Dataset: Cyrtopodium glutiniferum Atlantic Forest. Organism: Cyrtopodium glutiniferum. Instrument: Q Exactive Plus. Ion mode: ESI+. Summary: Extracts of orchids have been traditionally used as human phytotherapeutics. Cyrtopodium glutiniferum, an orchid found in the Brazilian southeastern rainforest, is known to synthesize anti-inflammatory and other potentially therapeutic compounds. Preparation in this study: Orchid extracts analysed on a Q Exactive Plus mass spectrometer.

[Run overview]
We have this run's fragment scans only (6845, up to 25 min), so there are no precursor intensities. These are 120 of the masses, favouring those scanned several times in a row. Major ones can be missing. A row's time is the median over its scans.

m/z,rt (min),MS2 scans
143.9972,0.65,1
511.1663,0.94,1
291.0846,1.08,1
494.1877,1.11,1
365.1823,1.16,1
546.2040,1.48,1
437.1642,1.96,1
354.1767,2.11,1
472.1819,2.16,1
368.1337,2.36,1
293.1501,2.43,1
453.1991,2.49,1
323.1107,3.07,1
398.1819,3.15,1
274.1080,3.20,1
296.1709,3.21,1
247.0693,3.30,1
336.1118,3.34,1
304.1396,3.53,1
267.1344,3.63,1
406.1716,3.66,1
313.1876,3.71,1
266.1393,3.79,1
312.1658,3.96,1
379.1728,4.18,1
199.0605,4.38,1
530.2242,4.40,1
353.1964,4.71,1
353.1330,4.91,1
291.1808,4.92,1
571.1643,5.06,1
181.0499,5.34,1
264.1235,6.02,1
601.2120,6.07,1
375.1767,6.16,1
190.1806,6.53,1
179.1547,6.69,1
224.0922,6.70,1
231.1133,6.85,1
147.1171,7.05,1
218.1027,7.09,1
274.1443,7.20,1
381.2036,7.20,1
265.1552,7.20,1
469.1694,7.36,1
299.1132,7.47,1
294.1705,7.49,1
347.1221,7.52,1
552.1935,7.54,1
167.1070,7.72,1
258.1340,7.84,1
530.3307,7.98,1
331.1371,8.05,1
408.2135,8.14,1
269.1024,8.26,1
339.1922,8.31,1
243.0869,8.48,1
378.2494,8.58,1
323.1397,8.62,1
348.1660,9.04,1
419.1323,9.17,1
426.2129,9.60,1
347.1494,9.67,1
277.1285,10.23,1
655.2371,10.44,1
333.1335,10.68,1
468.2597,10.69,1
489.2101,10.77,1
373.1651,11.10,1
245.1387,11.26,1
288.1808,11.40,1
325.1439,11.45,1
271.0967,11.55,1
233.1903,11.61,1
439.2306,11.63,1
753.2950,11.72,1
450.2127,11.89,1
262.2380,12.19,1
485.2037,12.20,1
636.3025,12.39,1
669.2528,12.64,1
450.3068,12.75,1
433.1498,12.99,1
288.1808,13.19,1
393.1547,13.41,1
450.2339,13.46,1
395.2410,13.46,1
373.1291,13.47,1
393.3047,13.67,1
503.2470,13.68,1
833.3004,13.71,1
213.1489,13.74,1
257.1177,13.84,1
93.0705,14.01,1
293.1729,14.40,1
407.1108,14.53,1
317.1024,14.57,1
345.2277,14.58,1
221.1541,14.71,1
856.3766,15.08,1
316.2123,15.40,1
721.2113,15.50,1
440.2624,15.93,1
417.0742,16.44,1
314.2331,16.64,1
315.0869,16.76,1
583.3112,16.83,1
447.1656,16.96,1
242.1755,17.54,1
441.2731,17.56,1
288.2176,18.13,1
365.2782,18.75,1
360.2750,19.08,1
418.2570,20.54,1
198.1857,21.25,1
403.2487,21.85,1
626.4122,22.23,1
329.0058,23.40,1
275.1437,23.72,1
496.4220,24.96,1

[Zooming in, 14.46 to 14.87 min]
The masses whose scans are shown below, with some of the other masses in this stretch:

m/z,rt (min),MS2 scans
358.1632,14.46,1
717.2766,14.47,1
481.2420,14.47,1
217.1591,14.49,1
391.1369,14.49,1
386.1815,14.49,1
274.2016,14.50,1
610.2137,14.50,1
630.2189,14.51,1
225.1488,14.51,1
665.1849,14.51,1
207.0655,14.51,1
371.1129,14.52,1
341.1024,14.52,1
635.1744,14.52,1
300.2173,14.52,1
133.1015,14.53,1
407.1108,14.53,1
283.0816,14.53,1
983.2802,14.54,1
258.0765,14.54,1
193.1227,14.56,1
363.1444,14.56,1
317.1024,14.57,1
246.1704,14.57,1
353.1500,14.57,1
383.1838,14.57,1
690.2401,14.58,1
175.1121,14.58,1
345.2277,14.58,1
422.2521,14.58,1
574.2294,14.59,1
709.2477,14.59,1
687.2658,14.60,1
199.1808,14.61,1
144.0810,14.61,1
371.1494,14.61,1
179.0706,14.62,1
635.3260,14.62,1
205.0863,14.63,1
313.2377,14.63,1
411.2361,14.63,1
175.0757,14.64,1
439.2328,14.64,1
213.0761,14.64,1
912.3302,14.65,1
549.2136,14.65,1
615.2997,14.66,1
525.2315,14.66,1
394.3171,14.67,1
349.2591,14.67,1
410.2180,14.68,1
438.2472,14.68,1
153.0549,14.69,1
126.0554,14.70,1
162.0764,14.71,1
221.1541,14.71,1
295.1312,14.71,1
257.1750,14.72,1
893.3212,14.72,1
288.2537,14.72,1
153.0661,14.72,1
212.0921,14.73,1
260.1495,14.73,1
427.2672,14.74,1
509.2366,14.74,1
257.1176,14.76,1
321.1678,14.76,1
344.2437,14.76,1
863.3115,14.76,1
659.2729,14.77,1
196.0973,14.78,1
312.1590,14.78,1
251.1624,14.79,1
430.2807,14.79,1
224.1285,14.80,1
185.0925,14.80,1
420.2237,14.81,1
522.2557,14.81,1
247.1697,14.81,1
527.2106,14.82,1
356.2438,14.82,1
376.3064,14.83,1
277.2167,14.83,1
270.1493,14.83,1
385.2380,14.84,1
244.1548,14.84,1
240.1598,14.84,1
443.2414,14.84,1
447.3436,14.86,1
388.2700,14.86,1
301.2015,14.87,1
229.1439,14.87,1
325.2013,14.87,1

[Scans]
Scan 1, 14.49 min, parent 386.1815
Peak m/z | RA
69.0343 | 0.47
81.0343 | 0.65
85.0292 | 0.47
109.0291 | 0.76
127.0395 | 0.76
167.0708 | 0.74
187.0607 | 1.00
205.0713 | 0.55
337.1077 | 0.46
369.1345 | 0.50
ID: Ion formula C18H28NO8+; adduct and structure open. Confidence 0.99.
Peak assignments:
205.0713: C8H13O6+
187.0607: C8H11O5+
167.0708: C9H11O3+
127.0395: C6H7O3+
109.0291: C6H5O2+
85.0292: C4H5O2+
81.0343: C5H5O+
69.0343: C4H5O+

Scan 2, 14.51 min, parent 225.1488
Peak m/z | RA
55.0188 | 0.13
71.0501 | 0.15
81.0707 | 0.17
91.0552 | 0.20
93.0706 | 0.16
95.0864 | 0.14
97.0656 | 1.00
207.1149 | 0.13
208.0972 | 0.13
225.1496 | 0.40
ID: Ion formula C13H21O3+; adduct and structure open. Confidence 1.00.
Peak assignments:
225.1496: C13H21O3+ (precursor)
97.0656: C6H9O+
95.0864: C7H11+
93.0706: C7H9+
91.0552: C7H7+
81.0707: C6H9+
71.0501: C4H7O+
55.0188: C3H3O+

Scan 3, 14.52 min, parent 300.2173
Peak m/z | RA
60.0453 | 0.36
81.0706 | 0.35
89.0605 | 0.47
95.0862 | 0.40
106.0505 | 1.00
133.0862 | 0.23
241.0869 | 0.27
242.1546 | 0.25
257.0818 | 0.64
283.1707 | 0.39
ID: Tentatively the lipid FA 13:1 amide of serine (C16H29NO4, [M+H]+). Confidence 0.58.
Peak assignments:
106.0505: C3H8NO3+
95.0862: C7H11+
81.0706: C6H9+
60.0453: C2H6NO+

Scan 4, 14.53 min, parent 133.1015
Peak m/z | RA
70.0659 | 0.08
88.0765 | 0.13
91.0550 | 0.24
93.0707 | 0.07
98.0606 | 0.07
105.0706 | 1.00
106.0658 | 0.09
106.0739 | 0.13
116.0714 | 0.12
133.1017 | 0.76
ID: Ion formula C10H13+; adduct and structure open. Confidence 1.00. Likely class: Benzene and substituted derivatives.
Peak assignments:
133.1017: C10H13+ (precursor)
105.0706: C8H9+
93.0707: C7H9+
91.0550: C7H7+

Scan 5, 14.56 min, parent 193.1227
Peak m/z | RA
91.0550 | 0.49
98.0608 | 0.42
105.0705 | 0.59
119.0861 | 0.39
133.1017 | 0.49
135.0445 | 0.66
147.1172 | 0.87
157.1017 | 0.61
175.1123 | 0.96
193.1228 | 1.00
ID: Ion formula C12H17O2+; adduct and structure open. Confidence 1.00.
Peak assignments:
193.1228: C12H17O2+ (precursor)
175.1123: C12H15O+
157.1017: C12H13+
147.1172: C11H15+
135.0445: C8H7O2+
133.1017: C10H13+
119.0861: C9H11+
105.0705: C8H9+
91.0550: C7H7+

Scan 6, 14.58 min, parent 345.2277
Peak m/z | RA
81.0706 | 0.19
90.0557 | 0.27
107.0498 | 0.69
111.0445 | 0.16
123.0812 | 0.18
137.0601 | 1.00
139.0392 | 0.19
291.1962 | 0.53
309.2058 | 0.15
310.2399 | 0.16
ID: Likely formula C18H32O6 ([M+H]+, ion C18H33O6+). Confidence 0.88.
Peak assignments:
291.1962: C18H27O3+
139.0392: C7H7O3+
137.0601: C8H9O2+
123.0812: C8H11O+
111.0445: C6H7O2+
107.0498: C7H7O+
81.0706: C6H9+
Structure candidates for C18H32O6 [M+H]+, most likely first:
FA 18:2+4O, CCC(O)C1CC(O)C(C=CC(O)CCCCCCCC(=O)O)O1, p=0.06
delta14-10-PhytoF, CCC(O)C=CC1OC(C(O)CCCCCCCC(=O)O)CC1O, p=0.05
delta14-9-PhytoF, CCC(O)C=CC(O)C1CC(O)C(CCCCCCCC(=O)O)O1, p=0.04
other, p=0.85

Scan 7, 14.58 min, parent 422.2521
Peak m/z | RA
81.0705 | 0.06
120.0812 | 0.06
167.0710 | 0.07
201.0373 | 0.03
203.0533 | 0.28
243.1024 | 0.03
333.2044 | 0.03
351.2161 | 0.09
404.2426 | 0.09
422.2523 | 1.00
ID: Likely formula C21H37NO6 ([M+Na]+, ion C21H37NNaO6+). Confidence 0.90.
Peak assignments:
422.2523: C21H37NNaO6+ (precursor)
404.2426: C21H35NNaO5+
351.2161: C18H32NaO5+
333.2044: C18H30NaO4+
203.0533: C6H12NaO6+
201.0373: C6H10NaO6+
167.0710: C9H11O3+
120.0812: C8H10N+
81.0705: C6H9+

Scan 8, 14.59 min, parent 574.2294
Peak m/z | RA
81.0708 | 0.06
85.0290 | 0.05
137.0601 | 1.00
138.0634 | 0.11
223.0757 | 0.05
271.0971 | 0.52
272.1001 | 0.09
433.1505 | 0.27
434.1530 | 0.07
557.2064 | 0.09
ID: Likely formula C29H32O11 ([M+NH4]+, ion C29H36NO11+). Confidence 0.98.
Peak assignments:
557.2064: C29H33O11+
433.1505: C22H25O9+
271.0971: C16H15O4+
223.0757: C15H11O2+
137.0601: C8H9O2+
85.0290: C4H5O2+
81.0708: C6H9+

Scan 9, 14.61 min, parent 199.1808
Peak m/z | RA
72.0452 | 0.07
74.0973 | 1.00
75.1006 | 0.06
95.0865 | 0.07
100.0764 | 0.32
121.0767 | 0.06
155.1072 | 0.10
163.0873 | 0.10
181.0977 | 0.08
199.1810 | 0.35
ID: Likely formula C11H22N2O ([M+H]+, ion C11H23N2O+). Confidence 0.96.
Peak assignments:
199.1810: C11H23N2O+ (precursor)
100.0764: C5H10NO+
95.0865: C7H11+
74.0973: C4H12N+
72.0452: C3H6NO+
Structure candidates for C11H22N2O [M+H]+, most likely first:
3-cyclohexyl-1,1-diethylurea, CCN(CC)C(=O)NC1CCCCC1, p=0.16
3-(cyclopentylmethyl)-1,1-diethylurea, CCN(CC)C(=O)NCC1CCCC1, p=0.05
other, p=0.79

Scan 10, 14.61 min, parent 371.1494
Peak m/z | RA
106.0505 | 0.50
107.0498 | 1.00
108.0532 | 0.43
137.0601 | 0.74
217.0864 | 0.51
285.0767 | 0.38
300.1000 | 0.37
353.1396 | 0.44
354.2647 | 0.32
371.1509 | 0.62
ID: Ion formula C21H23O6+; adduct and structure open. Confidence 0.99.
Peak assignments:
371.1509: C21H23O6+ (precursor)
353.1396: C21H21O5+
300.1000: C17H16O5+•
285.0767: C16H13O5+
217.0864: C13H13O3+
137.0601: C8H9O2+
107.0498: C7H7O+

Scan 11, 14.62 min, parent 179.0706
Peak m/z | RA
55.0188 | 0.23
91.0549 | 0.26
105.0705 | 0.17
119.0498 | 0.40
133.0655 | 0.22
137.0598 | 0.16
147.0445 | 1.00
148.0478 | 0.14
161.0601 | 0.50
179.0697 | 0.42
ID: C10H10O3, [M+H]+: Coniferyl aldehyde or an isomer (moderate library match). c1cc(O)c(OC)cc1C=CC=O.
Peak assignments:
179.0697: C10H11O3+ (precursor)
161.0601: C10H9O2+
147.0445: C9H7O2+
137.0598: C8H9O2+
133.0655: C9H9O+
119.0498: C8H7O+
105.0705: C8H9+
91.0549: C7H7+
55.0188: C3H3O+

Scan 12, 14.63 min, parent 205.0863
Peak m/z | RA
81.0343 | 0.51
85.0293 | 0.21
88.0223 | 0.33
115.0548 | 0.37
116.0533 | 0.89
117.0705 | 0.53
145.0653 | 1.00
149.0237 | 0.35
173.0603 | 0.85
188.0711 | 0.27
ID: Ion formula C12H13O3+; adduct and structure open. Confidence 1.00.
Peak assignments:
173.0603: C11H9O2+
149.0237: C8H5O3+
145.0653: C10H9O+
117.0705: C9H9+
115.0548: C9H7+
85.0293: C4H5O2+
81.0343: C5H5O+

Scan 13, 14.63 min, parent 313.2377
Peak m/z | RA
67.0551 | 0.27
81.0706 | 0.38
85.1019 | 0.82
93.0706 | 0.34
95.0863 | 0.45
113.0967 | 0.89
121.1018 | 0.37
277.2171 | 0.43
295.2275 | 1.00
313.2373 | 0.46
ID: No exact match. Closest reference: FA 18:1;O2 ([M+H-H2O]+ 297.2424), shifted by +15.9949 (+O). Ion formula C18H33O4+. Reads as an extra oxygen (hydroxylated or oxidized form). Treat the relationship as a lead only.
Peak assignments:
313.2373: C18H33O4+ (precursor)
295.2275: C18H31O3+
277.2171: C18H29O2+
121.1018: C9H13+
113.0967: C7H13O+
95.0863: C7H11+
93.0706: C7H9+
85.1019: C6H13+
81.0706: C6H9+
67.0551: C5H7+

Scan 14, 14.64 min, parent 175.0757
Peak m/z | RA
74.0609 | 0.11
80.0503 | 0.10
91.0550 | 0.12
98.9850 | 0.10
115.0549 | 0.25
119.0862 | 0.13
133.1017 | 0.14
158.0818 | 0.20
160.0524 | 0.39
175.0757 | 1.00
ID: Ion formula C11H11O2+; adduct and structure open. May be an in-source fragment. Confidence 1.00.
Peak assignments:
175.0757: C11H11O2+ (precursor)
160.0524: C10H8O2+•
119.0862: C9H11+
115.0549: C9H7+
91.0550: C7H7+

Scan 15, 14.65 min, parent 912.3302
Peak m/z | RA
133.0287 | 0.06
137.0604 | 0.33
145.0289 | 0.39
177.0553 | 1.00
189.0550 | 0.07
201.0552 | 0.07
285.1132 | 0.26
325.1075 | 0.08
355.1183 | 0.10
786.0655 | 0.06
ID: Likely formula C45H50O19 ([M+NH4]+, ion C45H54NO19+). Confidence 0.93.
Peak assignments:
285.1132: C17H17O4+
201.0552: C12H9O3+
189.0550: C11H9O3+
177.0553: C10H9O3+
145.0289: C9H5O2+
137.0604: C8H9O2+
133.0287: C8H5O2+

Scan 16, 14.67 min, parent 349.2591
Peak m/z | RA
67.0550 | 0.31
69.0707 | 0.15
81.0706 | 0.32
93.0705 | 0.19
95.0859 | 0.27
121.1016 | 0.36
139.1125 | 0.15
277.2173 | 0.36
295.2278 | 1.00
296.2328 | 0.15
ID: Likely formula C18H36O6 ([M+H]+, ion C18H37O6+). Confidence 0.95.
Peak assignments:
295.2278: C18H31O3+
277.2173: C18H29O2+
139.1125: C9H15O+
121.1016: C9H13+
95.0859: C7H11+
93.0705: C7H9+
81.0706: C6H9+
69.0707: C5H9+
67.0550: C5H7+

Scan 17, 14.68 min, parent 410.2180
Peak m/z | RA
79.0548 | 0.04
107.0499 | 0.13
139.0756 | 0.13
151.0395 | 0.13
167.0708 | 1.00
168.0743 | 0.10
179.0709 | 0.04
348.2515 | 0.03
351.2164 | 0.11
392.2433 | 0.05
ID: Likely formula C21H28O7 ([M+NH4]+, ion C21H32NO7+). Confidence 0.94.
Peak assignments:
179.0709: C10H11O3+
167.0708: C9H11O3+
151.0395: C8H7O3+
139.0756: C8H11O2+
107.0499: C7H7O+

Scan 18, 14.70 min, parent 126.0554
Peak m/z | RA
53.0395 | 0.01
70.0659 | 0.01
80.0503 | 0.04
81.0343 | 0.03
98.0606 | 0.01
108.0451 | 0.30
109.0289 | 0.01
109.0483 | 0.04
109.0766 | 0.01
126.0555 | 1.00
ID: Ion formula C6H8NO2+; adduct and structure open. Confidence 1.00.
Peak assignments:
126.0555: C6H8NO2+ (precursor)
108.0451: C6H6NO+
81.0343: C5H5O+
80.0503: C5H6N+

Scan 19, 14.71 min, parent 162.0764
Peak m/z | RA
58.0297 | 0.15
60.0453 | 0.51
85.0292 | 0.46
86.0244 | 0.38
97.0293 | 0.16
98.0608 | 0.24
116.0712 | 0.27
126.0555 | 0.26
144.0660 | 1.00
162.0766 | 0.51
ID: Ion formula C6H12NO4+; adduct and structure open. Confidence 1.00.
Peak assignments:
162.0766: C6H12NO4+ (precursor)
144.0660: C6H10NO3+
126.0555: C6H8NO2+
116.0712: C5H10NO2+
98.0608: C5H8NO+
97.0293: C5H5O2+
86.0244: C3H4NO2+
85.0292: C4H5O2+
60.0453: C2H6NO+
58.0297: C2H4NO+
Structure candidates, most likely first:
2-amino-3,4,5,6-tetrahydroxyhexanal, NC(C=O)C(O)C(O)C(O)CO as [M+H-H2O]+, p=0.11
Glucosamine, NC1C(O)OC(CO)C(O)C1O as [M+H-H2O]+, p=0.05
3-amino-2,3-dideoxy-scyllo-inosose, NC1CC(=O)C(O)C(O)C1O as [M+H]+, p=0.03
other, p=0.81

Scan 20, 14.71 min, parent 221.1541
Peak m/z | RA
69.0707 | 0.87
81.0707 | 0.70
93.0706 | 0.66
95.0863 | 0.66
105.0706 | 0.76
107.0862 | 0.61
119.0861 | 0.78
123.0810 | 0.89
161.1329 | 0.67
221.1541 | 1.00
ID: Ion formula C14H21O2+; adduct and structure open. Confidence 1.00.
Peak assignments:
221.1541: C14H21O2+ (precursor)
161.1329: C12H17+
123.0810: C8H11O+
119.0861: C9H11+
107.0862: C8H11+
105.0706: C8H9+
95.0863: C7H11+
93.0706: C7H9+
81.0707: C6H9+
69.0707: C5H9+

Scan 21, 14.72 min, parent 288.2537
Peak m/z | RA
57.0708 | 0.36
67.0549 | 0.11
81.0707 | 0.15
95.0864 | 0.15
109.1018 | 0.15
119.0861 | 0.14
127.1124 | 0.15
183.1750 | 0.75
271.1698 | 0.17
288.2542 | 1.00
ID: Tentative composition C16H34NO3+. Confidence 0.82.
Peak assignments:
288.2542: C16H34NO3+ (precursor)
183.1750: C12H23O+
127.1124: C8H15O+
119.0861: C9H11+
109.1018: C8H13+
95.0864: C7H11+
81.0707: C6H9+
67.0549: C5H7+
57.0708: C4H9+

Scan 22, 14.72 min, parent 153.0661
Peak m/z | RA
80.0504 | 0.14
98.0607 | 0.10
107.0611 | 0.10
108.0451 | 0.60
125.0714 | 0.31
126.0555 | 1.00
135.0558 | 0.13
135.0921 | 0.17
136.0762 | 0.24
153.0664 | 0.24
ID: Ion formula C7H9N2O2+; adduct and structure open. Confidence 0.99.
Peak assignments:
153.0664: C7H9N2O2+ (precursor)
135.0558: C7H7N2O+
126.0555: C6H8NO2+
125.0714: C6H9N2O+
108.0451: C6H6NO+
107.0611: C6H7N2+
98.0607: C5H8NO+
80.0504: C5H6N+

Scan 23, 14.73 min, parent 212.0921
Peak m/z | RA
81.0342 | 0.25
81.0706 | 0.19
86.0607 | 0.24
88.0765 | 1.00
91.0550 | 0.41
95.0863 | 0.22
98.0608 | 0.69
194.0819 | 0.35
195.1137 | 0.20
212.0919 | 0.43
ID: Ion formula C10H14NO4+; adduct and structure open. Confidence 0.99.
Peak assignments:
212.0919: C10H14NO4+ (precursor)
194.0819: C10H12NO3+
98.0608: C5H8NO+
95.0863: C7H11+
91.0550: C7H7+
88.0765: C4H10NO+
86.0607: C4H8NO+
81.0706: C6H9+
81.0342: C5H5O+

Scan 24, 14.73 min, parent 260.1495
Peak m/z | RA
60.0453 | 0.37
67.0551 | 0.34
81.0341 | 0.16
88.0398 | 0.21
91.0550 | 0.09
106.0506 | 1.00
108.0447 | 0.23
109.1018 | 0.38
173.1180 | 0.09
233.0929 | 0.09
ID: Likely formula C12H21NO5 ([M+H]+, ion C12H22NO5+). Confidence 0.96.
Peak assignments:
173.1180: C9H17O3+
109.1018: C8H13+
108.0447: C6H6NO+
106.0506: C3H8NO3+
91.0550: C7H7+
88.0398: C3H6NO2+
81.0341: C5H5O+
67.0551: C5H7+
60.0453: C2H6NO+

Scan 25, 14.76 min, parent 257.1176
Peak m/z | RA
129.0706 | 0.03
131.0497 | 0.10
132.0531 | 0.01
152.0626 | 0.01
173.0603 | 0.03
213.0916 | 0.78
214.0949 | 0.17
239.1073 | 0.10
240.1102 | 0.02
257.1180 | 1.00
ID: Ion formula C16H17O3+; adduct and structure open. Confidence 1.00.
Peak assignments:
257.1180: C16H17O3+ (precursor)
239.1073: C16H15O2+
213.0916: C14H13O2+
131.0497: C9H7O+

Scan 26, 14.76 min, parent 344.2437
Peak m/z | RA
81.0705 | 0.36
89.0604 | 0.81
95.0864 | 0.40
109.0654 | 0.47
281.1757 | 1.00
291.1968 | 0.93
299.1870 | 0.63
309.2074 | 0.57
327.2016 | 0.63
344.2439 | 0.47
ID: Likely formula C18H30O5 ([M+NH4]+, ion C18H34NO5+). Confidence 0.95.
Peak assignments:
344.2439: C18H34NO5+ (precursor)
309.2074: C18H29O4+
299.1870: C16H27O5+
291.1968: C18H27O3+
281.1757: C16H25O4+
109.0654: C7H9O+
95.0864: C7H11+
81.0705: C6H9+

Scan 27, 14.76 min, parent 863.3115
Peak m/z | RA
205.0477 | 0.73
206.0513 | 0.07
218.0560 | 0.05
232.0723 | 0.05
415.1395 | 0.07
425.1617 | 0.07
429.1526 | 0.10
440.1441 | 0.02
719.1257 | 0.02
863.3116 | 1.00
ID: Likely formula C43H52O17 ([M+Na]+, ion C43H52NaO17+). Another ion of the same compound would help confirm this. Confidence 0.73.
Peak assignments:
863.3116: C43H52NaO17+ (precursor)
425.1617: C24H25O7+
415.1395: C20H24NaO8+
205.0477: C9H10NaO4+

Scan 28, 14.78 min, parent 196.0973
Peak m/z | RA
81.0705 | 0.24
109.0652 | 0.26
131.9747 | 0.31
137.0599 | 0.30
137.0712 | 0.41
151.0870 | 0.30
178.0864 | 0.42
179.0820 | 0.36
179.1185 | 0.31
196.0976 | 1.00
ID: Tentative composition C10H14NO3+. Another ion of the same compound would help confirm this. Confidence 0.87.
Peak assignments:
196.0976: C10H14NO3+ (precursor)
178.0864: C10H12NO2+
137.0599: C8H9O2+
109.0652: C7H9O+
81.0705: C6H9+

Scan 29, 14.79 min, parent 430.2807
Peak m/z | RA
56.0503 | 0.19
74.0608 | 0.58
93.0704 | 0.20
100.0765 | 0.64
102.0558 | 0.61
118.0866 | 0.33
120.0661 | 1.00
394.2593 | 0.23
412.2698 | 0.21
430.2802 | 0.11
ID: Likely formula C22H39NO7 ([M+H]+, ion C22H40NO7+). Confidence 0.92.
Peak assignments:
430.2802: C22H40NO7+ (precursor)
120.0661: C4H10NO3+
118.0866: C5H12NO2+
102.0558: C4H8NO2+
100.0765: C5H10NO+
93.0704: C7H9+
74.0608: C3H8NO+
56.0503: C3H6N+

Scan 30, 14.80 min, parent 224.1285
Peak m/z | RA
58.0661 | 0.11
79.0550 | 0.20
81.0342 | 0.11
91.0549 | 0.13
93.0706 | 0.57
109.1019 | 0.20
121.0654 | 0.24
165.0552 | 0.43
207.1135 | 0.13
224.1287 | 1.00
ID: Ion formula C12H18NO3+; adduct and structure open. Confidence 1.00.
Peak assignments:
224.1287: C12H18NO3+ (precursor)
165.0552: C9H9O3+
121.0654: C8H9O+
109.1019: C8H13+
93.0706: C7H9+
91.0549: C7H7+
81.0342: C5H5O+
79.0550: C6H7+
58.0661: C3H8N+
Structure candidates for C12H18NO3 [M]+, most likely first:
tyrosine betaine, C[N+](C)(C)C(Cc1ccc(O)cc1)C(=O)O, p=0.10
C[N+](C)(C)CC(OC(=O)O)c1ccccc1 (in silico), p=0.05
other, p=0.85

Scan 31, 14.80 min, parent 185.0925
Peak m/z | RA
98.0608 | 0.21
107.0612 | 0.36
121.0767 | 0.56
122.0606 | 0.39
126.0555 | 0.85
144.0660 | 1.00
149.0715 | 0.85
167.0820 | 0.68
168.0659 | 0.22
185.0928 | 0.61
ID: Ion formula C8H13N2O3+; adduct and structure open. Confidence 0.99.
Peak assignments:
185.0928: C8H13N2O3+ (precursor)
168.0659: C8H10NO3+
167.0820: C8H11N2O2+
149.0715: C8H9N2O+
144.0660: C6H10NO3+
126.0555: C6H8NO2+
122.0606: C7H8NO+
121.0767: C7H9N2+
107.0612: C6H7N2+
98.0608: C5H8NO+

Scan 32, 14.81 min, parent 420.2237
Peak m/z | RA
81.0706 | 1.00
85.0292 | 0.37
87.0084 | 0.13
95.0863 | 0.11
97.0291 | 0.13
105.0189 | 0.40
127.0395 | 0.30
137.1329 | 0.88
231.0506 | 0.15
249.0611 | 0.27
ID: Likely formula C19H30O9 ([M+NH4]+, ion C19H34NO9+). Confidence 0.97.
Peak assignments:
249.0611: C9H13O8+
231.0506: C9H11O7+
137.1329: C10H17+
127.0395: C6H7O3+
105.0189: C3H5O4+
97.0291: C5H5O2+
95.0863: C7H11+
87.0084: C3H3O3+
85.0292: C4H5O2+
81.0706: C6H9+
Structure candidates for C19H30O9 [M+NH4]+, most likely first:
C=CC(C)(CCC=C(C)C)OC1OC(COC(=O)CC(=O)O)C(O)C(O)C1O, p=0.44
CC(C)=CCCC(C)=CCOC1OC(COC(=O)CC(=O)O)C(O)C(O)C1O, p=0.33
other, p=0.23

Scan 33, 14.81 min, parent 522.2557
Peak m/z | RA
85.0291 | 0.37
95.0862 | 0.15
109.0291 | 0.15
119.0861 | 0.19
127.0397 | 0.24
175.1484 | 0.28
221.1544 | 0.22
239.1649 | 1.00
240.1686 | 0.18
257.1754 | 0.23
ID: Likely formula C23H36O12 ([M+NH4]+, ion C23H40NO12+). Confidence 0.99.
Peak assignments:
257.1754: C14H25O4+
239.1649: C14H23O3+
221.1544: C14H21O2+
175.1484: C13H19+
127.0397: C6H7O3+
119.0861: C9H11+
109.0291: C6H5O2+
95.0862: C7H11+
85.0291: C4H5O2+

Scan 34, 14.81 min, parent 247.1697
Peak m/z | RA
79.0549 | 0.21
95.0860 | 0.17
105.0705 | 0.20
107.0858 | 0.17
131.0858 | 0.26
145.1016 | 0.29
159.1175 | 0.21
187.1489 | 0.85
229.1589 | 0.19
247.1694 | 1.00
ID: Ion formula C16H23O2+; adduct and structure open. Confidence 1.00.
Peak assignments:
247.1694: C16H23O2+ (precursor)
187.1489: C14H19+
159.1175: C12H15+
145.1016: C11H13+
131.0858: C10H11+
107.0858: C8H11+
105.0705: C8H9+
95.0860: C7H11+
79.0549: C6H7+

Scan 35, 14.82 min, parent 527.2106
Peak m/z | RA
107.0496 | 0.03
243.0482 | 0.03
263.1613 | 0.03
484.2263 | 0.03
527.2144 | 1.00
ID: Comes out with scan 33, and the two masses fit one molecule, C23H36O12, as [M+NH4]+ there and [M+Na]+ here. So this ion is probably C23H36NaO12+.

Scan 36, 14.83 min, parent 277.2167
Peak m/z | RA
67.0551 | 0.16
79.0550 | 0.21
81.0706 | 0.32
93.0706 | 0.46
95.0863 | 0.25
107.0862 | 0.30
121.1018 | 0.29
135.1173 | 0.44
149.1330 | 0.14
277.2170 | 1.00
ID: Ion formula C18H29O2+; adduct and structure open. Confidence 1.00.
Peak assignments:
277.2170: C18H29O2+ (precursor)
149.1330: C11H17+
135.1173: C10H15+
121.1018: C9H13+
107.0862: C8H11+
95.0863: C7H11+
93.0706: C7H9+
81.0706: C6H9+
79.0550: C6H7+
67.0551: C5H7+

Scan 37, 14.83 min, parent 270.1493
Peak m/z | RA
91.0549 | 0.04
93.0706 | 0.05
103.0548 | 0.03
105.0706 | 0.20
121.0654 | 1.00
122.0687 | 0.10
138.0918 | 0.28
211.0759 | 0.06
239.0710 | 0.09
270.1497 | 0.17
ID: FA 9:4 amide of tyramine, C17H19NO2, [M+H]+ (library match).
Peak assignments:
270.1497: C17H20NO2+ (precursor)
138.0918: C8H12NO+
121.0654: C8H9O+
105.0706: C8H9+
103.0548: C8H7+
93.0706: C7H9+
91.0549: C7H7+

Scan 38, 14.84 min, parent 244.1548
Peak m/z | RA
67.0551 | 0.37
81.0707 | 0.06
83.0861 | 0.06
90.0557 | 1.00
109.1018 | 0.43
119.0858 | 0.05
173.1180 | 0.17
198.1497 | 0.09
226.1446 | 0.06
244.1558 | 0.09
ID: Ion formula C12H22NO4+; adduct and structure open. Confidence 1.00.
Peak assignments:
244.1558: C12H22NO4+ (precursor)
226.1446: C12H20NO3+
198.1497: C11H20NO2+
173.1180: C9H17O3+
119.0858: C9H11+
109.1018: C8H13+
90.0557: C3H8NO2+
83.0861: C6H11+
81.0707: C6H9+
67.0551: C5H7+

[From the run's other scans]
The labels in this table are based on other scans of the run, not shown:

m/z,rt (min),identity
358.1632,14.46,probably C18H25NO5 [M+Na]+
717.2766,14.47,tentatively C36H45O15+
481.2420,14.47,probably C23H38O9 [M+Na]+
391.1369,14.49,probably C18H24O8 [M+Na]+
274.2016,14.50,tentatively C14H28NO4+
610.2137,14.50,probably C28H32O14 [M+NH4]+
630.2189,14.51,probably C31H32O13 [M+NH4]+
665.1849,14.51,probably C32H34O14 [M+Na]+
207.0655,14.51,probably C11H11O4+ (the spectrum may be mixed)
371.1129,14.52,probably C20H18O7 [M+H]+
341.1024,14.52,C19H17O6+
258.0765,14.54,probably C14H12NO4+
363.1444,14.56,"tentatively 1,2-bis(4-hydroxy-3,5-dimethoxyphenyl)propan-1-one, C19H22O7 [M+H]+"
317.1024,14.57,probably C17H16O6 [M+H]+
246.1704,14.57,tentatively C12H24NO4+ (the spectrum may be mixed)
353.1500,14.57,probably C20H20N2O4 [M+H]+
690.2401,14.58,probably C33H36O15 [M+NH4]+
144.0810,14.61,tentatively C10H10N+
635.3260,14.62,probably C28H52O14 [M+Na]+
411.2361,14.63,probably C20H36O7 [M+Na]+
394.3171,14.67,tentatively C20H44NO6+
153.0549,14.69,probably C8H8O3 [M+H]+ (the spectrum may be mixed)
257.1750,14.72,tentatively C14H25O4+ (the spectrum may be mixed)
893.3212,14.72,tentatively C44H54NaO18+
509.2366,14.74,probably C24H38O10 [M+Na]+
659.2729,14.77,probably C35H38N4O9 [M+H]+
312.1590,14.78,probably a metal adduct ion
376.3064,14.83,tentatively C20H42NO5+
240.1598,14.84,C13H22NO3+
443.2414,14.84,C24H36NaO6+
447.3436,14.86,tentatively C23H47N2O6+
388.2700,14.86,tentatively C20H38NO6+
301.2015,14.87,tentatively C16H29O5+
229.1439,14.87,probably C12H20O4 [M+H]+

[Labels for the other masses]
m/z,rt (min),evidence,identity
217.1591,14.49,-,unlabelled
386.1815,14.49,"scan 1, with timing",probably [M+NH4]+ of the molecule that gives 391.1369 (C18H24O8)
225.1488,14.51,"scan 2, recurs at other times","C13H21O3+ (perhaps background, or a peak's tail)"
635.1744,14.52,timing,probably [M+Na]+ of the molecule that gives 630.2189 (C31H32O13)
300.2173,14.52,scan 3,"tentatively FA 13:1 amide of serine, C16H29NO4 [M+H]+"
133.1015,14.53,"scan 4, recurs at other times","C10H13+ (perhaps background, or a peak's tail)"
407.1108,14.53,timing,probably [M+K]+ of the molecule that gives 391.1369 (C18H24O8)
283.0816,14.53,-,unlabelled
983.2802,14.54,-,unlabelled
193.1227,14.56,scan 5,C12H17O2+
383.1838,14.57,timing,probably [M+K]+ of the molecule that gives 345.2277 (C18H32O6)
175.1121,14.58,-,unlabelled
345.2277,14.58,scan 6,probably C18H32O6 [M+H]+
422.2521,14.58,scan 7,probably C21H37NO6 [M+Na]+
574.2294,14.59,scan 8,probably C29H32O11 [M+NH4]+
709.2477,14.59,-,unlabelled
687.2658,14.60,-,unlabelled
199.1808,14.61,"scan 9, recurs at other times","probably C11H22N2O [M+H]+ (perhaps background, or a peak's tail)"
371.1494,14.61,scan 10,C21H23O6+
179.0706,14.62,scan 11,"tentatively Coniferyl aldehyde or an isomer, C10H10O3 [M+H]+"
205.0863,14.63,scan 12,C12H13O3+
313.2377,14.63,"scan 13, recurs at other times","C18H33O4+ (perhaps background, or a peak's tail)"
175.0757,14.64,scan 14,C11H11O2+
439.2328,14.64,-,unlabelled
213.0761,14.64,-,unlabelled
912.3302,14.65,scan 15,probably C45H50O19 [M+NH4]+
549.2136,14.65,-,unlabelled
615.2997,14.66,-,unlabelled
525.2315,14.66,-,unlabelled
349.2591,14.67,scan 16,probably C18H36O6 [M+H]+
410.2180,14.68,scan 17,probably C21H28O7 [M+NH4]+
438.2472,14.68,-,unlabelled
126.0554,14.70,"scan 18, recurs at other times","C6H8NO2+ (perhaps background, or a peak's tail)"
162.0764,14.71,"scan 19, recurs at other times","C6H12NO4+ (perhaps background, or a peak's tail)"
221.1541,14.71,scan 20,C14H21O2+
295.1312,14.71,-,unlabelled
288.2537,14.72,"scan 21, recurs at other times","tentatively C16H34NO3+ (perhaps background, or a peak's tail)"
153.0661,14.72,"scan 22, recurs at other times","C7H9N2O2+ (perhaps background, or a peak's tail)"
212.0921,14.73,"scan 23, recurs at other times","C10H14NO4+ (perhaps background, or a peak's tail)"
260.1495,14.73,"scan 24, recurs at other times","probably C12H21NO5 [M+H]+ (perhaps background, or a peak's tail)"
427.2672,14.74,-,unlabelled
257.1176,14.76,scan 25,C16H17O3+
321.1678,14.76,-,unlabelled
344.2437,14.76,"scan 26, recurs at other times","probably C18H30O5 [M+NH4]+ (perhaps background, or a peak's tail)"
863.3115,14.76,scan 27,probably C43H52O17 [M+Na]+
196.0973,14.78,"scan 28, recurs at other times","tentatively C10H14NO3+ (perhaps background, or a peak's tail)"
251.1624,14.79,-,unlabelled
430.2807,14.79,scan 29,probably C22H39NO7 [M+H]+
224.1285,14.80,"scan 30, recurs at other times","C12H18NO3+ (perhaps background, or a peak's tail)"
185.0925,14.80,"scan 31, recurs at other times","C8H13N2O3+ (perhaps background, or a peak's tail)"
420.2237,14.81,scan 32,probably C19H30O9 [M+NH4]+
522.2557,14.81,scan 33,probably C23H36O12 [M+NH4]+
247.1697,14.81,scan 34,C16H23O2+
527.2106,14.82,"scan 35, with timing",probably [M+Na]+ of the molecule that gives 522.2557 (C23H36O12)
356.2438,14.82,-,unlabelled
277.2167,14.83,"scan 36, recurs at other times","C18H29O2+ (perhaps background, or a peak's tail)"
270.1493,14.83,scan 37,"putatively FA 9:4 amide of tyramine, C17H19NO2 [M+H]+"
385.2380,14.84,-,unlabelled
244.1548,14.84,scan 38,C12H22NO4+
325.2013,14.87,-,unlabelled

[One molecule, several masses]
- At 14.49 min, 3 masses probably come from one molecule, C18H24O8: 391.1369 [M+Na]+, 386.1815 [M+NH4]+ and 407.1108 [M+K]+.
- At 14.51 min, 2 masses probably come from one molecule, C31H32O13: 630.2189 [M+NH4]+ and 635.1744 [M+Na]+.
- At 14.58 min, 2 masses probably come from one molecule, C18H32O6: 345.2277 [M+H]+ and 383.1838 [M+K]+.
- At 14.81 min, 2 masses probably come from one molecule, C23H36O12: 522.2557 [M+NH4]+ and 527.2106 [M+Na]+.